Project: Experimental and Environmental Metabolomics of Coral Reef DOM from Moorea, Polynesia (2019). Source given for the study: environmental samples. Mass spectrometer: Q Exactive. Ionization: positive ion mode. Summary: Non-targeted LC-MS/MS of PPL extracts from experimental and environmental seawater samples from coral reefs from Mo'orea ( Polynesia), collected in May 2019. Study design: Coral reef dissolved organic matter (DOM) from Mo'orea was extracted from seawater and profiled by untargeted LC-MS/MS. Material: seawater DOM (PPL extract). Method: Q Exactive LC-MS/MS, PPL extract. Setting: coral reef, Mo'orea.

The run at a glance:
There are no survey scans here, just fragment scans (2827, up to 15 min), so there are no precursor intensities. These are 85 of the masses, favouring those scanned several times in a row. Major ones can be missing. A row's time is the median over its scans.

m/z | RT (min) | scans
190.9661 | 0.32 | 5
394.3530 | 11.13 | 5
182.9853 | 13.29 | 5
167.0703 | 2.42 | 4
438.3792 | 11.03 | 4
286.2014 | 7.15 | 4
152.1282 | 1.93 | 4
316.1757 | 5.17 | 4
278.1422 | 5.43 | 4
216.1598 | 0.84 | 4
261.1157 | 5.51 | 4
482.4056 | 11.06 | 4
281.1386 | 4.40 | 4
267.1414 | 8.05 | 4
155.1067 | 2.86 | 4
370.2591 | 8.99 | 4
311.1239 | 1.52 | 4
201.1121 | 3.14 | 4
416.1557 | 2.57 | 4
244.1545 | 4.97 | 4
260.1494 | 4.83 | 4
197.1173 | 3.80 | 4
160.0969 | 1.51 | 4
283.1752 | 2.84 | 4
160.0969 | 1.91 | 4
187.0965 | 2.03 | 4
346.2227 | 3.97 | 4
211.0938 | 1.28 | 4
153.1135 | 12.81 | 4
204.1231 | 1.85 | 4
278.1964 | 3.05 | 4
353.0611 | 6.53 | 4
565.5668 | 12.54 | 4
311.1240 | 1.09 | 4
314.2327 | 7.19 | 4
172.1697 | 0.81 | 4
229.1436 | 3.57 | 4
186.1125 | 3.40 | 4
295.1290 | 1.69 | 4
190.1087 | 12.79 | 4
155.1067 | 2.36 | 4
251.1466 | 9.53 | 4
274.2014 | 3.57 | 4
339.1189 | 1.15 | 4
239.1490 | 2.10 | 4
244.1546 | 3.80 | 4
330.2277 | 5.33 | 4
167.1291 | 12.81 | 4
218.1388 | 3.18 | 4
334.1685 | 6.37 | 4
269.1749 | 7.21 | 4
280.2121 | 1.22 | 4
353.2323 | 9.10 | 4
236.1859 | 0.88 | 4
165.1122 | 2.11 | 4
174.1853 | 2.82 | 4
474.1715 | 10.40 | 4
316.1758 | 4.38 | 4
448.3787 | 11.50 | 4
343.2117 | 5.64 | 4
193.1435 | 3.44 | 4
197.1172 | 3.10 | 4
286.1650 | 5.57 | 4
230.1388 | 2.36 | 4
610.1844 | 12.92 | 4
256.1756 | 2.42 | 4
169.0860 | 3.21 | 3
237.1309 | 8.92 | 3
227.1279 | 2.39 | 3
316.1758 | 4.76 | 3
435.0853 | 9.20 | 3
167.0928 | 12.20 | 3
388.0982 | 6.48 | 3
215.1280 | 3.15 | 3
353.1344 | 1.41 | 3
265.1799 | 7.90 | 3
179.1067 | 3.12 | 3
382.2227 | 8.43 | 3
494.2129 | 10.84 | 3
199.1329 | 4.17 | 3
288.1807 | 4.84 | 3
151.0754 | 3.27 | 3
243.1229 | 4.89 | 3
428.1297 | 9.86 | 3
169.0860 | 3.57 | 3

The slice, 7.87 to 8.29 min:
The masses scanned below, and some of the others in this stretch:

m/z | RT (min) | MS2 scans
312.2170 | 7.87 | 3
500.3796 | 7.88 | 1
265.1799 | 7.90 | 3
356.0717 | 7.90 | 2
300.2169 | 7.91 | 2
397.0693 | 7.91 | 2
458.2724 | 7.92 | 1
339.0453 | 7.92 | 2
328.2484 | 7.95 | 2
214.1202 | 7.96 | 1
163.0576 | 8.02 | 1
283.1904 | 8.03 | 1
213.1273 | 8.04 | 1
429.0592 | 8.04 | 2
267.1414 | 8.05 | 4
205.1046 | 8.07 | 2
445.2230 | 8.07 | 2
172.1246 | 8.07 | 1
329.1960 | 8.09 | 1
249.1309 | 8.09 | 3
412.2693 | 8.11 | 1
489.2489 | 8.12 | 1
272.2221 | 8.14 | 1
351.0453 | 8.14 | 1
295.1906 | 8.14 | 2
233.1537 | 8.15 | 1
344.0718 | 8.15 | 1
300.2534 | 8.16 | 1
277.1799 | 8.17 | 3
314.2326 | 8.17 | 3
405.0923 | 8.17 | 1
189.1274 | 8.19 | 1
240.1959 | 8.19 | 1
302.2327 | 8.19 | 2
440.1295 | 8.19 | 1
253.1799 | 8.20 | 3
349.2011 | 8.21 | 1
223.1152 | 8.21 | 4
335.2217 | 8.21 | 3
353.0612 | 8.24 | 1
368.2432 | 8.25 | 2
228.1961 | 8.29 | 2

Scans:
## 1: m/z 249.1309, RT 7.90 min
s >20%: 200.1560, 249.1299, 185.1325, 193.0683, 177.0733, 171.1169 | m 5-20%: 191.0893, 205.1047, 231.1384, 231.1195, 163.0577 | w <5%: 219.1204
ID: Tentative composition C15H21OS+.
Annotated peaks:
- 249.1299 C15H21OS+ precursor
- 231.1195 C15H19S+
- 219.1204 C14H19S+
- 205.1047 C13H17S+
- 200.1560 C15H20+•
- 193.0683 C11H13OS+
- 191.0893 C12H15S+
- 185.1325 C14H17+
- 177.0733 C11H13S+
- 171.1169 C13H15+
- 163.0577 C10H11S+

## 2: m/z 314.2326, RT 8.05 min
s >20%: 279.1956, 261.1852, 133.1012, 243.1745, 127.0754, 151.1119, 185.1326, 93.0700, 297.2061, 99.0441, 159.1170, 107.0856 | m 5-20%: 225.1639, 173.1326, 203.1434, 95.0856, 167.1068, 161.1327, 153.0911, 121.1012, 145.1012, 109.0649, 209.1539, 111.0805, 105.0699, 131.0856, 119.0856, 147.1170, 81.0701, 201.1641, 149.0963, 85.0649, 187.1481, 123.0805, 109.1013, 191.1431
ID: C17H32NO4+; most likely C17H28O4 as [M+NH4]+. No structure assigned.
Annotated peaks:
- 297.2061 C17H29O4+
- 279.1956 C17H27O3+
- 261.1852 C17H25O2+
- 243.1745 C17H23O+
- 225.1639 C17H21+
- 209.1539 C13H21O2+
- 203.1434 C14H19O+
- 201.1641 C15H21+
- 187.1481 C14H19+
- 185.1326 C14H17+
- 167.1068 C10H15O2+
- 161.1327 C12H17+
- 159.1170 C12H15+
- 153.0911 C9H13O2+
- 151.1119 C10H15O+
- 147.1170 C11H15+
- 145.1012 C11H13+
- 131.0856 C10H11+
- 127.0754 C7H11O2+
- 119.0856 C9H11+
- 111.0805 C7H11O+
- 109.1013 C8H13+
- 109.0649 C7H9O+
- 107.0856 C8H11+
- 105.0699 C8H9+
- 99.0441 C5H7O2+
- 95.0856 C7H11+
- 93.0700 C7H9+
- 85.0649 C5H9O+
- 81.0701 C6H9+

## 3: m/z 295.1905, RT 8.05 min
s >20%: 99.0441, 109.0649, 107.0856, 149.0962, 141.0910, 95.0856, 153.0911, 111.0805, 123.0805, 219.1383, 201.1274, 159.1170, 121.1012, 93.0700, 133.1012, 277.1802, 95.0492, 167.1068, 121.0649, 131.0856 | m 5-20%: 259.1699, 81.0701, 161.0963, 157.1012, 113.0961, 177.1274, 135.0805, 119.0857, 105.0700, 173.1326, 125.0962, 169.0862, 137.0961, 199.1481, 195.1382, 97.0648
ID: C17H27O4+; most likely C17H26O4 as [M+H]+. No structure assigned.
Annotated peaks:
- 277.1802 C17H25O3+
- 259.1699 C17H23O2+
- 219.1383 C14H19O2+
- 201.1274 C14H17O+
- 199.1481 C15H19+
- 195.1382 C12H19O2+
- 177.1274 C12H17O+
- 173.1326 C13H17+
- 169.0862 C9H13O3+
- 167.1068 C10H15O2+
- 161.0963 C11H13O+
- 159.1170 C12H15+
- 157.1012 C12H13+
- 153.0911 C9H13O2+
- 141.0910 C8H13O2+
- 137.0961 C9H13O+
- 131.0856 C10H11+
- 125.0962 C8H13O+
- 121.0649 C8H9O+
- 119.0857 C9H11+
- 113.0961 C7H13O+
- 111.0805 C7H11O+
- 109.0649 C7H9O+
- 107.0856 C8H11+
- 105.0700 C8H9+
- 99.0441 C5H7O2+
- 97.0648 C6H9O+
- 95.0856 C7H11+
- 95.0492 C6H7O+
- 93.0700 C7H9+
- 81.0701 C6H9+

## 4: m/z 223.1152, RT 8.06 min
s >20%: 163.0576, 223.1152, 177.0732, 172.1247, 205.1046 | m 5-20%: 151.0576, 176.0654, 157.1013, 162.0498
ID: Ion formula C13H19OS+; adduct and structure open.
Annotated peaks:
- 223.1152 C13H19OS+ precursor
- 205.1046 C13H17S+
- 177.0732 C11H13S+
- 176.0654 C11H12S+•
- 172.1247 C13H16+•
- 163.0576 C10H11S+
- 157.1013 C12H13+
- 151.0576 C9H11S+

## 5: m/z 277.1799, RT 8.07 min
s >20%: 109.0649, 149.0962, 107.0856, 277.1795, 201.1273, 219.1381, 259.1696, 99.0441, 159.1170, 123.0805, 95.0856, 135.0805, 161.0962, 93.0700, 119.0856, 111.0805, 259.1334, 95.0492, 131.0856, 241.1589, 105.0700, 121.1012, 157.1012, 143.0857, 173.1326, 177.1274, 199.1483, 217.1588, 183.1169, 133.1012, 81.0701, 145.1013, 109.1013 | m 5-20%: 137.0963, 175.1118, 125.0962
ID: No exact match. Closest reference: 7alpha-Hydroxydehydrocostus lactone, C=C1CCC2(O)C(=C)C(=O)OC2C2C(=C)CCC12 ([M+H]+ 247.1329), shifted by +30.0470 (+C2H6). (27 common, 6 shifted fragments) So [M+H]+ of C17H24O3. The scaffold is a hypothesis.
Annotated peaks:
- 277.1795 C17H25O3+ precursor
- 259.1696 C17H23O2+
- 241.1589 C17H21O+
- 219.1381 C14H19O2+
- 217.1588 C15H21O+
- 201.1273 C14H17O+
- 183.1169 C14H15+
- 177.1274 C12H17O+
- 175.1118 C12H15O+
- 173.1326 C13H17+
- 159.1170 C12H15+
- 157.1012 C12H13+
- 145.1013 C11H13+
- 143.0857 C11H11+
- 131.0856 C10H11+
- 125.0962 C8H13O+
- 119.0856 C9H11+
- 109.1013 C8H13+
- 109.0649 C7H9O+
- 107.0856 C8H11+
- 105.0700 C8H9+
- 99.0441 C5H7O2+
- 95.0856 C7H11+
- 95.0492 C6H7O+
- 93.0700 C7H9+
- 81.0701 C6H9+

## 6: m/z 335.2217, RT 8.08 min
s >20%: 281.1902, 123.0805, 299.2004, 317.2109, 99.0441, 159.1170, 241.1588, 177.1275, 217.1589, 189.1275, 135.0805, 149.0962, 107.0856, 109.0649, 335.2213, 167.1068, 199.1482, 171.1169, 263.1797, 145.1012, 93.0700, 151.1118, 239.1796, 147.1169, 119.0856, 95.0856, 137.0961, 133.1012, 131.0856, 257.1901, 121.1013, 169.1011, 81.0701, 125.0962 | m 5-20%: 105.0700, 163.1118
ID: Ion formula C20H31O4+; adduct and structure open.
Annotated peaks:
- 335.2213 C20H31O4+ precursor
- 317.2109 C20H29O3+
- 299.2004 C20H27O2+
- 281.1902 C20H25O+
- 263.1797 C20H23+
- 257.1901 C18H25O+
- 241.1588 C17H21O+
- 239.1796 C18H23+
- 217.1589 C15H21O+
- 199.1482 C15H19+
- 189.1275 C13H17O+
- 177.1275 C12H17O+
- 171.1169 C13H15+
- 169.1011 C13H13+
- 167.1068 C10H15O2+
- 163.1118 C11H15O+
- 159.1170 C12H15+
- 151.1118 C10H15O+
- 147.1169 C11H15+
- 145.1012 C11H13+
- 137.0961 C9H13O+
- 131.0856 C10H11+
- 125.0962 C8H13O+
- 119.0856 C9H11+
- 109.0649 C7H9O+
- 107.0856 C8H11+
- 105.0700 C8H9+
- 99.0441 C5H7O2+
- 95.0856 C7H11+
- 93.0700 C7H9+
- 81.0701 C6H9+

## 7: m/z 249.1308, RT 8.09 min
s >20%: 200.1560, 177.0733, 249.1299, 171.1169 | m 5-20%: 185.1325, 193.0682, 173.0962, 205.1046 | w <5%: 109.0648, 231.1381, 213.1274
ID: Tentative composition C15H21OS+.
Annotated peaks:
- 249.1299 C15H21OS+ precursor
- 213.1274 C15H17O+
- 205.1046 C13H17S+
- 200.1560 C15H20+•
- 193.0682 C11H13OS+
- 185.1325 C14H17+
- 177.0733 C11H13S+
- 173.0962 C12H13O+
- 171.1169 C13H15+
- 109.0648 C7H9O+

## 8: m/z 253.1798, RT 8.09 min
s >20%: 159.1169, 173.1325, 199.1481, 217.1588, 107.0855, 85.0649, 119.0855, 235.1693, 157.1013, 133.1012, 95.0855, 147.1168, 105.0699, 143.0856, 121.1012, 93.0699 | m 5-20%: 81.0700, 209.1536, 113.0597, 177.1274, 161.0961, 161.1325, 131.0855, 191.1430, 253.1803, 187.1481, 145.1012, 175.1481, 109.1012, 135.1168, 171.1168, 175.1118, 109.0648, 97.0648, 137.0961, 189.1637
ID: Ion formula C15H25O3+; adduct and structure open.
Annotated peaks:
- 253.1803 C15H25O3+ precursor
- 235.1693 C15H23O2+
- 217.1588 C15H21O+
- 209.1536 C13H21O2+
- 199.1481 C15H19+
- 191.1430 C13H19O+
- 189.1637 C14H21+
- 187.1481 C14H19+
- 177.1274 C12H17O+
- 175.1481 C13H19+
- 175.1118 C12H15O+
- 173.1325 C13H17+
- 171.1168 C13H15+
- 161.1325 C12H17+
- 159.1169 C12H15+
- 157.1013 C12H13+
- 147.1168 C11H15+
- 137.0961 C9H13O+
- 135.1168 C10H15+
- 131.0855 C10H11+
- 119.0855 C9H11+
- 113.0597 C6H9O2+
- 109.1012 C8H13+
- 109.0648 C7H9O+
- 107.0855 C8H11+
- 105.0699 C8H9+
- 97.0648 C6H9O+
- 95.0855 C7H11+
- 93.0699 C7H9+
- 85.0649 C5H9O+
- 81.0700 C6H9+

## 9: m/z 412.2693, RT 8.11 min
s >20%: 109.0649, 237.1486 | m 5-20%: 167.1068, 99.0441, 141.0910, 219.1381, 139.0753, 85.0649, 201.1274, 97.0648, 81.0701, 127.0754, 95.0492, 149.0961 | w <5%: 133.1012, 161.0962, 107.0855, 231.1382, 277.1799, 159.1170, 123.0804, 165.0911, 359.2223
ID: C22H38NO6+; most likely C22H34O6 as [M+NH4]+. No structure assigned.
Annotated peaks:
- 359.2223 C22H31O4+
- 277.1799 C17H25O3+
- 237.1486 C14H21O3+
- 219.1381 C14H19O2+
- 201.1274 C14H17O+
- 167.1068 C10H15O2+
- 165.0911 C10H13O2+
- 161.0962 C11H13O+
- 159.1170 C12H15+
- 141.0910 C8H13O2+
- 139.0753 C8H11O2+
- 127.0754 C7H11O2+
- 109.0649 C7H9O+
- 107.0855 C8H11+
- 99.0441 C5H7O2+
- 97.0648 C6H9O+
- 95.0492 C6H7O+
- 85.0649 C5H9O+
- 81.0701 C6H9+

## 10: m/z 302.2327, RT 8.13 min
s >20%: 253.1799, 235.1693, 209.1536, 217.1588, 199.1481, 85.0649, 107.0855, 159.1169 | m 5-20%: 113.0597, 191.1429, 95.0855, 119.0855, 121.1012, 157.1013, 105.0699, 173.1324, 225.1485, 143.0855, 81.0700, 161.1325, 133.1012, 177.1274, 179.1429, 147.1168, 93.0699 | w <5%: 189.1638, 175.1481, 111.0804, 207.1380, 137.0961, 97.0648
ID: Ion formula C16H32NO4+; adduct and structure open.
Annotated peaks:
- 253.1799 C15H25O3+
- 235.1693 C15H23O2+
- 225.1485 C13H21O3+
- 217.1588 C15H21O+
- 209.1536 C13H21O2+
- 207.1380 C13H19O2+
- 199.1481 C15H19+
- 191.1429 C13H19O+
- 189.1638 C14H21+
- 175.1481 C13H19+
- 173.1324 C13H17+
- 161.1325 C12H17+
- 159.1169 C12H15+
- 157.1013 C12H13+
- 147.1168 C11H15+
- 143.0855 C11H11+
- 137.0961 C9H13O+
- 119.0855 C9H11+
- 113.0597 C6H9O2+
- 111.0804 C7H11O+
- 107.0855 C8H11+
- 105.0699 C8H9+
- 97.0648 C6H9O+
- 95.0855 C7H11+
- 93.0699 C7H9+
- 85.0649 C5H9O+
- 81.0700 C6H9+

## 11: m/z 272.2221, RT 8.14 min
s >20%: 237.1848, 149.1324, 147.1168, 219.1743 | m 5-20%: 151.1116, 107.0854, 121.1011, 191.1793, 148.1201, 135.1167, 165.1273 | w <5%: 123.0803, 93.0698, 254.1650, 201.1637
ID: C15H30NO3+; most likely C15H26O3 as [M+NH4]+. No structure assigned.
Annotated peaks:
- 237.1848 C15H25O2+
- 219.1743 C15H23O+
- 201.1637 C15H21+
- 191.1793 C14H23+
- 149.1324 C11H17+
- 147.1168 C11H15+
- 135.1167 C10H15+
- 107.0854 C8H11+
- 93.0698 C7H9+

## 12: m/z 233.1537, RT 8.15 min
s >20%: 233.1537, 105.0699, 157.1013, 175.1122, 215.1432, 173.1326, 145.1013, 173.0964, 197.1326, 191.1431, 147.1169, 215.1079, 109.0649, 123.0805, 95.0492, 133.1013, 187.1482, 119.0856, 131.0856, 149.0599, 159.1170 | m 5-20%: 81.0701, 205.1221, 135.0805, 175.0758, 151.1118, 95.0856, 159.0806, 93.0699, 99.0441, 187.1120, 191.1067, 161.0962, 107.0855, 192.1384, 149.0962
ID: Ion formula C15H21O2+; adduct and structure open.
Annotated peaks:
- 233.1537 C15H21O2+ precursor
- 215.1432 C15H19O+
- 205.1221 C13H17O2+
- 197.1326 C15H17+
- 191.1431 C13H19O+
- 191.1067 C12H15O2+
- 187.1482 C14H19+
- 187.1120 C13H15O+
- 175.1122 C12H15O+
- 175.0758 C11H11O2+
- 173.1326 C13H17+
- 173.0964 C12H13O+
- 161.0962 C11H13O+
- 159.1170 C12H15+
- 159.0806 C11H11O+
- 157.1013 C12H13+
- 151.1118 C10H15O+
- 149.0599 C9H9O2+
- 147.1169 C11H15+
- 145.1013 C11H13+
- 131.0856 C10H11+
- 119.0856 C9H11+
- 109.0649 C7H9O+
- 107.0855 C8H11+
- 105.0699 C8H9+
- 99.0441 C5H7O2+
- 95.0856 C7H11+
- 95.0492 C6H7O+
- 93.0699 C7H9+
- 81.0701 C6H9+

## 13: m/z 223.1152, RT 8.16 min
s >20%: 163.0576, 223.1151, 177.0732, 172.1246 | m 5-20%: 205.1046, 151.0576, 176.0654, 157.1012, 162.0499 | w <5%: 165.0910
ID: Ion formula C13H19OS+; adduct and structure open.
Annotated peaks:
- 223.1151 C13H19OS+ precursor
- 205.1046 C13H17S+
- 177.0732 C11H13S+
- 176.0654 C11H12S+•
- 172.1246 C13H16+•
- 163.0576 C10H11S+
- 157.1012 C12H13+
- 151.0576 C9H11S+

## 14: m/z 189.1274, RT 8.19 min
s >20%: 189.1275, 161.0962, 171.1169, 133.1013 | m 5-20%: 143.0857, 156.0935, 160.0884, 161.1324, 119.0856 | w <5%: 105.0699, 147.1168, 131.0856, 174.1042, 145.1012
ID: Ion formula C13H17O+; adduct and structure open.
Annotated peaks:
- 189.1275 C13H17O+ precursor
- 171.1169 C13H15+
- 161.1324 C12H17+
- 161.0962 C11H13O+
- 160.0884 C11H12O+•
- 156.0935 C12H12+•
- 147.1168 C11H15+
- 145.1012 C11H13+
- 143.0857 C11H11+
- 131.0856 C10H11+
- 119.0856 C9H11+
- 105.0699 C8H9+

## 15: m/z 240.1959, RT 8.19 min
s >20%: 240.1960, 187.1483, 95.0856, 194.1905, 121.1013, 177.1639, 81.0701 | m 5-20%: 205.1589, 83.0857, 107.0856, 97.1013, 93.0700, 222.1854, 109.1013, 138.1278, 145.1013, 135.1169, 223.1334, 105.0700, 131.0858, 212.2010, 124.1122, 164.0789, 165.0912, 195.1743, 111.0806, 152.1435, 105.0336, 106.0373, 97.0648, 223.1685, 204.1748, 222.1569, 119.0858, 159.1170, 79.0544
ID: Ion formula C14H26NO2+; adduct and structure open.
Annotated peaks:
- 240.1960 C14H26NO2+ precursor
- 223.1685 C14H23O2+
- 222.1854 C14H24NO+
- 212.2010 C13H26NO+
- 205.1589 C14H21O+
- 204.1748 C14H22N+
- 195.1743 C13H23O+
- 194.1905 C13H24N+
- 187.1483 C14H19+
- 177.1639 C13H21+
- 159.1170 C12H15+
- 152.1435 C10H18N+
- 145.1013 C11H13+
- 138.1278 C9H16N+
- 135.1169 C10H15+
- 131.0858 C10H11+
- 124.1122 C8H14N+
- 119.0858 C9H11+
- 111.0806 C7H11O+
- 109.1013 C8H13+
- 107.0856 C8H11+
- 105.0700 C8H9+
- 105.0336 C7H5O+
- 97.1013 C7H13+
- 97.0648 C6H9O+
- 95.0856 C7H11+
- 93.0700 C7H9+
- 83.0857 C6H11+
- 81.0701 C6H9+
- 79.0544 C6H7+
Chance of each structure:
- 14-amino-14-oxotetradecanoic acid, NC(=O)CCCCCCCCCCCCC(=O)O as [M+H-H2O]+ (in silico) (0.11)
- azacyclopentadecane-2,15-dione, O=C1CCCCCCCCCCCCC(=O)N1 as [M+H]+ (0.09)
- 13-cyanotridecanoic acid, N#CCCCCCCCCCCCCC(=O)O as [M+H]+ (0.05)
- none of these (0.75)

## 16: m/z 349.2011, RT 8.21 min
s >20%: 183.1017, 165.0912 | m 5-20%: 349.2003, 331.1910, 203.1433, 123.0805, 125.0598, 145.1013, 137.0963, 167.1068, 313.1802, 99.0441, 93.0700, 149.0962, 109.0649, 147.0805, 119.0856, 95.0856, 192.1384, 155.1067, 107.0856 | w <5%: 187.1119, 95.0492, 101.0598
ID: Ion formula C20H29O5+; adduct and structure open.
Annotated peaks:
- 349.2003 C20H29O5+ precursor
- 331.1910 C20H27O4+
- 313.1802 C20H25O3+
- 203.1433 C14H19O+
- 187.1119 C13H15O+
- 183.1017 C10H15O3+
- 167.1068 C10H15O2+
- 165.0912 C10H13O2+
- 155.1067 C9H15O2+
- 147.0805 C10H11O+
- 145.1013 C11H13+
- 137.0963 C9H13O+
- 125.0598 C7H9O2+
- 119.0856 C9H11+
- 109.0649 C7H9O+
- 107.0856 C8H11+
- 101.0598 C5H9O2+
- 99.0441 C5H7O2+
- 95.0856 C7H11+
- 95.0492 C6H7O+
- 93.0700 C7H9+

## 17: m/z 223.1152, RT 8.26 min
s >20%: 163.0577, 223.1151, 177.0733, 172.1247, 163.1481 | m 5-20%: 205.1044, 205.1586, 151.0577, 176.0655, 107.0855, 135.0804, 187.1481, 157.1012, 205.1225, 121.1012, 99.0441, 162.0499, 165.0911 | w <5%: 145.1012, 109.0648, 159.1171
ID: Ion formula C13H19OS+; adduct and structure open.
Annotated peaks:
- 223.1151 C13H19OS+ precursor
- 205.1044 C13H17S+
- 177.0733 C11H13S+
- 176.0655 C11H12S+•
- 172.1247 C13H16+•
- 163.1481 C12H19+
- 163.0577 C10H11S+
- 159.1171 C12H15+
- 157.1012 C12H13+
- 151.0577 C9H11S+
- 145.1012 C11H13+
- 109.0648 C7H9O+
- 107.0855 C8H11+

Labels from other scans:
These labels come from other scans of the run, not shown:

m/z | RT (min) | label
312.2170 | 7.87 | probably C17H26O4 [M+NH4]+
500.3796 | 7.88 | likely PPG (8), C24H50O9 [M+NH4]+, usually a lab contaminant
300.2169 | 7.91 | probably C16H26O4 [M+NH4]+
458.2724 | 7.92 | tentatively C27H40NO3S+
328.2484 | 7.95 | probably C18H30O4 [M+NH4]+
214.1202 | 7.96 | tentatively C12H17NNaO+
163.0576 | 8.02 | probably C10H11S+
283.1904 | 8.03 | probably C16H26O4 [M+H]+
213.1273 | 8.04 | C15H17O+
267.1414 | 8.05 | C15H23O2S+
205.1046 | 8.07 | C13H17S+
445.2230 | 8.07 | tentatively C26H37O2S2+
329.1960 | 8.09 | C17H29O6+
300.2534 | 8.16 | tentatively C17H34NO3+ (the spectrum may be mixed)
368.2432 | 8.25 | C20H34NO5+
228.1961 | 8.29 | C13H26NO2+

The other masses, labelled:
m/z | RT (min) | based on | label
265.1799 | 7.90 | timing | probably [M+H-H2O]+ of the molecule that gives 300.2169 (C16H26O4)
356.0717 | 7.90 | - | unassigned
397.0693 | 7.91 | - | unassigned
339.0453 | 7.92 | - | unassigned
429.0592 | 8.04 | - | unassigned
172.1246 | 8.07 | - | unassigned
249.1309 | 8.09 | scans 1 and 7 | tentatively C15H21OS+
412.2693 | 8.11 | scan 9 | probably C22H34O6 [M+NH4]+
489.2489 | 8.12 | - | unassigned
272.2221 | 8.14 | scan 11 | probably C15H26O3 [M+NH4]+
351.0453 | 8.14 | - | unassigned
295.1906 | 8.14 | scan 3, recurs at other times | probably C17H26O4 [M+H]+ (perhaps background, or a peak's tail)
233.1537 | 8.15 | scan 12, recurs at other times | C15H21O2+ (perhaps background, or a peak's tail)
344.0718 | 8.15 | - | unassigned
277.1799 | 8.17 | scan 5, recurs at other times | probably C17H24O3 [M+H]+ (perhaps background, or a peak's tail)
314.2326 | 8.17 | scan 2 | probably C17H28O4 [M+NH4]+
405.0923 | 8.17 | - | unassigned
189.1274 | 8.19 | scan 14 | C13H17O+
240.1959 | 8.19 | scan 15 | C14H26NO2+
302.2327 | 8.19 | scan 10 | C16H32NO4+
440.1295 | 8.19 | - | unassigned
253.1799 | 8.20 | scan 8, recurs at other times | C15H25O3+ (perhaps background, or a peak's tail)
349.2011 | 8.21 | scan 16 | C20H29O5+
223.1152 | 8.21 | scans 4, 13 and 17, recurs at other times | C13H19OS+ (perhaps background, or a peak's tail)
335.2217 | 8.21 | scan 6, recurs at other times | C20H31O4+ (perhaps background, or a peak's tail)
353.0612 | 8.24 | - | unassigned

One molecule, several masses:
- At 7.91 min, 2 masses probably come from one molecule, C16H26O4: 300.2169 [M+NH4]+ and 265.1799 [M+H-H2O]+.